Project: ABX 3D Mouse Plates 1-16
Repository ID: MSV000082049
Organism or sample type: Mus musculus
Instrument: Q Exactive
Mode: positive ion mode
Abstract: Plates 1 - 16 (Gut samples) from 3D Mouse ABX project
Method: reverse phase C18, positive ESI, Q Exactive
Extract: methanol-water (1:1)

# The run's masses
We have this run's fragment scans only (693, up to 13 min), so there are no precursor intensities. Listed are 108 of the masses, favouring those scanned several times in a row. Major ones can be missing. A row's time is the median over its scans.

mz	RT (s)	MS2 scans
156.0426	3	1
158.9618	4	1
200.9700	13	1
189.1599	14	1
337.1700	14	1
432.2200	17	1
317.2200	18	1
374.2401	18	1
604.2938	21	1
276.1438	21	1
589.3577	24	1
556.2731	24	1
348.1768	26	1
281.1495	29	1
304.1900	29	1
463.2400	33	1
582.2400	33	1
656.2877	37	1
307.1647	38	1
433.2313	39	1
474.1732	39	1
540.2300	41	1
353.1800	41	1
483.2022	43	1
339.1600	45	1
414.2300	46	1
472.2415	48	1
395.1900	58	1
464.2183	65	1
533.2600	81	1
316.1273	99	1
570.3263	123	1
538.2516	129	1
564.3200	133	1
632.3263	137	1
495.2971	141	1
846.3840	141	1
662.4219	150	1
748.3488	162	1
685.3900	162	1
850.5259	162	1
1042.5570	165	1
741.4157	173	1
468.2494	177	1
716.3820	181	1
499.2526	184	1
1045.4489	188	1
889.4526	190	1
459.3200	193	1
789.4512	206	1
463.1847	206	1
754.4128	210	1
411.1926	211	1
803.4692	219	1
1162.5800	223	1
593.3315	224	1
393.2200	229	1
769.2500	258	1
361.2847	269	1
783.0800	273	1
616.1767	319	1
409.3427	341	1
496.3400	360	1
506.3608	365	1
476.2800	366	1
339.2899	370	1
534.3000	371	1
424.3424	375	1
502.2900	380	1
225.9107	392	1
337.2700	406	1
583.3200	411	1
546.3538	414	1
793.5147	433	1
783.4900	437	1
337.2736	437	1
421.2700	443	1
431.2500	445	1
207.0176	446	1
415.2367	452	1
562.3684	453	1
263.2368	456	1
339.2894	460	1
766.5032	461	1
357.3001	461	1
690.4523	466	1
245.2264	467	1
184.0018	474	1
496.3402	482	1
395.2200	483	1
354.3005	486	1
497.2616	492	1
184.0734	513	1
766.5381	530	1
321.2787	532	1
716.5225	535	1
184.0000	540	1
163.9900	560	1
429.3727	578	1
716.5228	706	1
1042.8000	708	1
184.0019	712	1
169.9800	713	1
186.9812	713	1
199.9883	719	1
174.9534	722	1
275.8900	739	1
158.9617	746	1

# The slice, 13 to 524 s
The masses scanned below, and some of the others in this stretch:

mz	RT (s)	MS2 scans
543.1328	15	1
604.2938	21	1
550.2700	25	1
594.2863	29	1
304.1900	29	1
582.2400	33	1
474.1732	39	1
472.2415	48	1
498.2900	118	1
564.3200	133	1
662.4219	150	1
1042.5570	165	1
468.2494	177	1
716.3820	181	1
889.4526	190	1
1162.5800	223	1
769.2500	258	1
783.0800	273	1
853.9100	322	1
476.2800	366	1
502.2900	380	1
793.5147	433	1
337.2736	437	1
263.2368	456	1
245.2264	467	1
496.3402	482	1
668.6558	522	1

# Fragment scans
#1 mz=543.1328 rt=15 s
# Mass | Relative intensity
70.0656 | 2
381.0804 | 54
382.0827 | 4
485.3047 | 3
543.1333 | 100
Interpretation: Likely formula C21H28O15 ([M+Na]+, ion C21H28NaO15+).
Peak formulas, by exact mass:
  543.1333 precursor
  381.0804 C15H18NaO10+

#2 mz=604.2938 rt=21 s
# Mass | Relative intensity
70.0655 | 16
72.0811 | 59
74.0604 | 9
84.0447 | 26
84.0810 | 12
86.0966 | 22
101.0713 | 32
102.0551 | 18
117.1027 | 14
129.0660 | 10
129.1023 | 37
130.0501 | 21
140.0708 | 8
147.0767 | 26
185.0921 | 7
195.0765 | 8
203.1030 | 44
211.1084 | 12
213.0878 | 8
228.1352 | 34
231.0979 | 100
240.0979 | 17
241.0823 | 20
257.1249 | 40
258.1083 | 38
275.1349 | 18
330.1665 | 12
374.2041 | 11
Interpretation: Likely formula C24H41N7O11 ([M+H]+, ion C24H42N7O11+).
Peak formulas, by exact mass:
  275.1349 C10H19N4O5+
  258.1083 C10H16N3O5+
  257.1249 C10H17N4O4+
  241.0823 C10H13N2O5+
  240.0979 C10H14N3O4+
  231.0979 C9H15N2O5+
  228.1352 C10H18N3O3+
  211.1084 C10H15N2O3+
  203.1030 C8H15N2O4+
  195.0765 C9H11N2O3+
  185.0921 C8H13N2O3+
  147.0767 C5H11N2O3+
  140.0708 C7H10NO2+
  130.0501 C5H8NO3+
  129.1023 C6H13N2O+
  129.0660 C5H9N2O2+
  117.1027 C5H13N2O+
  102.0551 C4H8NO2+
  101.0713 C4H9N2O+
  86.0966 C5H12N+
  84.0810 C5H10N+
  84.0447 C4H6NO+
  74.0604 C3H8NO+
  72.0811 C4H10N+
  70.0655 C4H8N+
Candidates for C24H41N7O11 [M+H]+, with the chance of each:
  CC(C)C(NC(=O)C(CCC(=O)O)NC(=O)C(N)C(C)O)C(=O)NC(CCC(N)=O)C(=O)NC(CCC(N)=O)C(=O)O (in silico), p=0.18
  something else, p=0.82

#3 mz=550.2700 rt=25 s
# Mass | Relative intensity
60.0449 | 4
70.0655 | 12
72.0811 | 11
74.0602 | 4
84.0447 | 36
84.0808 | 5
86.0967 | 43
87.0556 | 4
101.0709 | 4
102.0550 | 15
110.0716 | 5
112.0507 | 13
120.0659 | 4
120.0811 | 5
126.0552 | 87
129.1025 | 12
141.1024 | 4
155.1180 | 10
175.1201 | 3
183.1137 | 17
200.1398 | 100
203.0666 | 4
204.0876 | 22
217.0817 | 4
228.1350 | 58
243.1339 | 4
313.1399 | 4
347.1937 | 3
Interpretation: Likely formula C22H39N5O11 ([M+H]+, ion C22H40N5O11+).
Peak formulas, by exact mass:
  313.1399 C14H21N2O6+
  228.1350 C10H18N3O3+
  217.0817 C8H13N2O5+
  200.1398 C9H18N3O2+
  183.1137 C9H15N2O2+
  155.1180 C8H15N2O+
  141.1024 C7H13N2O+
  129.1025 C6H13N2O+
  126.0552 C6H8NO2+
  120.0811 C8H10N+
  112.0507 C4H6N3O+
  110.0716 C5H8N3+
  102.0550 C4H8NO2+
  86.0967 C5H12N+
  84.0808 C5H10N+
  84.0447 C4H6NO+
  72.0811 C4H10N+
  70.0655 C4H8N+
Candidates for C22H39N5O11 [M+H]+, with the chance of each:
  CCC(C)C(NC(=O)C(N)CC(=O)NC1OC(CO)C(O)C(O)C1NC(C)=O)C(=O)NC(C(=O)O)C(C)O (in silico), p=0.08
  CCC(C)C(NC(=O)C(N)CC(N)=O)C(=O)NC(C(=O)O)C(C)OC1OC(CO)C(O)C(O)C1NC(C)=O (in silico), p=0.03
  something else, p=0.89

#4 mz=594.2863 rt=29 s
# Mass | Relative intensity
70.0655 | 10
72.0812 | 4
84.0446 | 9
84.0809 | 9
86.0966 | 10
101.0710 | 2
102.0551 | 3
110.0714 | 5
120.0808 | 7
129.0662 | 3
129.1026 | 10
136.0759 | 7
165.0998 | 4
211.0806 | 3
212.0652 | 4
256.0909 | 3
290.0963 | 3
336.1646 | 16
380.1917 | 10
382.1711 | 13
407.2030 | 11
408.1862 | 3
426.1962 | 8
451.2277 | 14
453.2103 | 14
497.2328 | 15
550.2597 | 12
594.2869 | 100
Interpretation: Likely formula C24H41N7O9 ([M+Na]+, ion C24H41N7NaO9+).
Peak formulas, by exact mass:
  594.2869 precursor
  550.2597 C22H37N7NaO8+ (C2H4O lost)
  497.2328 C19H34N6NaO8+ (C5H7NO lost)
  451.2277 C18H32N6NaO6+
  256.0909 C8H15N3NaO5+
  165.0998 C7H14N2NaO+
  136.0759 C8H10NO+
  129.1026 C6H13N2O+
  129.0662 C5H9N2O2+
  120.0808 C8H10N+
  110.0714 C5H8N3+
  102.0551 C4H8NO2+
  101.0710 C4H9N2O+
  86.0966 C5H12N+
  84.0809 C5H10N+
  84.0446 C4H6NO+
  72.0812 C4H10N+
  70.0655 C4H8N+

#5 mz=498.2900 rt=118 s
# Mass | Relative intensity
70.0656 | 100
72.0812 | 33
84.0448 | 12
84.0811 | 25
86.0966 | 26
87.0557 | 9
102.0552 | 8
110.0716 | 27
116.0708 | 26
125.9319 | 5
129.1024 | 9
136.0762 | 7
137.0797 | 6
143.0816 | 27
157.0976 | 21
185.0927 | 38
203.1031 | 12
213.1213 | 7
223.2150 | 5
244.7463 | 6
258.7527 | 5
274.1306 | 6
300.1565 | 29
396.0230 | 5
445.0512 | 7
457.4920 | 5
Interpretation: Low-mass fragments fit 157.0976 C7H13N2O2+, 143.0816 C6H11N2O2+, 136.0762 C8H10NO+, 129.1024 C6H13N2O+, 116.0708 C5H10NO2+, 110.0716 C5H8N3+, 102.0552 C4H8NO2+, 87.0557 C3H7N2O+, 86.0966 C5H12N+, 84.0811 C5H10N+, 84.0448 C4H6NO+, 72.0812 C4H10N+, 70.0656 C4H8N+.

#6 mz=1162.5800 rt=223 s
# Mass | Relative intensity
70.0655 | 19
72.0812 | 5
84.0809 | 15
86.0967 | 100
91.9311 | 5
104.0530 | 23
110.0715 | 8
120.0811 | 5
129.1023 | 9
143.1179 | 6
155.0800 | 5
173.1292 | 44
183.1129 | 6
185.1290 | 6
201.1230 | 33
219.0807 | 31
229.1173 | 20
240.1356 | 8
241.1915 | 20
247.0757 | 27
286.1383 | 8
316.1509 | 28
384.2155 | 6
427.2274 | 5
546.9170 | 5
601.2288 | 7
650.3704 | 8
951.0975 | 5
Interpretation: Low-mass fragments fit 143.1179 C7H15N2O+, 129.1023 C6H13N2O+, 120.0811 C8H10N+, 110.0715 C5H8N3+, 86.0967 C5H12N+, 84.0809 C5H10N+, 70.0655 C4H8N+.

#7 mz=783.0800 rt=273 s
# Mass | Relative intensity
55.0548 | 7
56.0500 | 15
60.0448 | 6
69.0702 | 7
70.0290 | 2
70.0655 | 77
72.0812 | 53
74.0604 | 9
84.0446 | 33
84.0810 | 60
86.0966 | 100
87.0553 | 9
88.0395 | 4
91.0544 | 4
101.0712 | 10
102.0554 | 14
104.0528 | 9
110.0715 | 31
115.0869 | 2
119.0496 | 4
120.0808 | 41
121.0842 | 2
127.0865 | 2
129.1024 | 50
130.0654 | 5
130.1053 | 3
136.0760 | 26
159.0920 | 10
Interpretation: Low-mass fragments fit 159.0920 C10H11N2+, 136.0760 C8H10NO+, 130.0654 C9H8N+, 129.1024 C6H13N2O+, 120.0808 C8H10N+, 110.0715 C5H8N3+, 102.0554 C4H8NO2+, 101.0712 C4H9N2O+, 87.0553 C3H7N2O+, 86.0966 C5H12N+, 84.0810 C5H10N+, 84.0446 C4H6NO+, 74.0604 C3H8NO+, 72.0812 C4H10N+, 70.0655 C4H8N+, 69.0702 C5H9+, 60.0448 C2H6NO+, 56.0500 C3H6N+, 55.0548 C4H7+.

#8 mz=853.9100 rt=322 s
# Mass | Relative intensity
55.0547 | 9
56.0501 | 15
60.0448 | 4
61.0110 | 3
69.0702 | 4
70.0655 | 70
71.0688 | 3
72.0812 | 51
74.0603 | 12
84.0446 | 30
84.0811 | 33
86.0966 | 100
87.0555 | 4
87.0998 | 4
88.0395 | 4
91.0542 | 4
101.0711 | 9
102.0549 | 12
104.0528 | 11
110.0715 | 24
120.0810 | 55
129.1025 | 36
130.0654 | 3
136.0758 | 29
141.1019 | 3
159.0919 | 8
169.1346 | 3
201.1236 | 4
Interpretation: Low-mass fragments fit 159.0919 C10H11N2+, 136.0758 C8H10NO+, 129.1025 C6H13N2O+, 120.0810 C8H10N+, 110.0715 C5H8N3+, 102.0549 C4H8NO2+, 101.0711 C4H9N2O+, 86.0966 C5H12N+, 84.0811 C5H10N+, 84.0446 C4H6NO+, 74.0603 C3H8NO+, 72.0812 C4H10N+, 70.0655 C4H8N+, 56.0501 C3H6N+, 55.0547 C4H7+.

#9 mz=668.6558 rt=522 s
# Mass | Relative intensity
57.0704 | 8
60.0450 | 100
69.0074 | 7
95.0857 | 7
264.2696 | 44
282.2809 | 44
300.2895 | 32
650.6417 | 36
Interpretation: A weak lead: Cer 42:0;O3, C42H85NO4, [M+H]+.
Peak formulas, by exact mass:
  300.2895 C18H38NO2+
  282.2809 C18H36NO+
  264.2696 C18H34N+
  95.0857 C7H11+
  60.0450 C2H6NO+
  57.0704 C4H9+

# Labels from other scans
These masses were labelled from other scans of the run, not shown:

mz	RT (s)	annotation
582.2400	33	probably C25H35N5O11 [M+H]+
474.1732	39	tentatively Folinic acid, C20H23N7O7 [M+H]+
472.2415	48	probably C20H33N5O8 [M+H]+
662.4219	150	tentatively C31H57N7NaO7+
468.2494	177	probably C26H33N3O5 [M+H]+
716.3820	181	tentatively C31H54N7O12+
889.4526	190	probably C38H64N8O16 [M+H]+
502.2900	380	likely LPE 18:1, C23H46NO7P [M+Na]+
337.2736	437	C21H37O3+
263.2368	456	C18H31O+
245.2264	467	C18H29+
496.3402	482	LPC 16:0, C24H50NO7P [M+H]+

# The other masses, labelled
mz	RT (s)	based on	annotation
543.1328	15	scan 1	probably C21H28O15 [M+Na]+
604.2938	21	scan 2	probably C24H41N7O11 [M+H]+
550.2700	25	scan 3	probably C22H39N5O11 [M+H]+
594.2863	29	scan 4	probably C24H41N7O9 [M+Na]+
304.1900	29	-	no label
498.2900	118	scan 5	no label
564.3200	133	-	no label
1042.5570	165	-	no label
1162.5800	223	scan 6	no label
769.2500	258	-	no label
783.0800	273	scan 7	no label
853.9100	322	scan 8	no label
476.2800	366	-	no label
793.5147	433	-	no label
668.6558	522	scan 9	tentatively Cer 42:0;O3, C42H85NO4 [M+H]+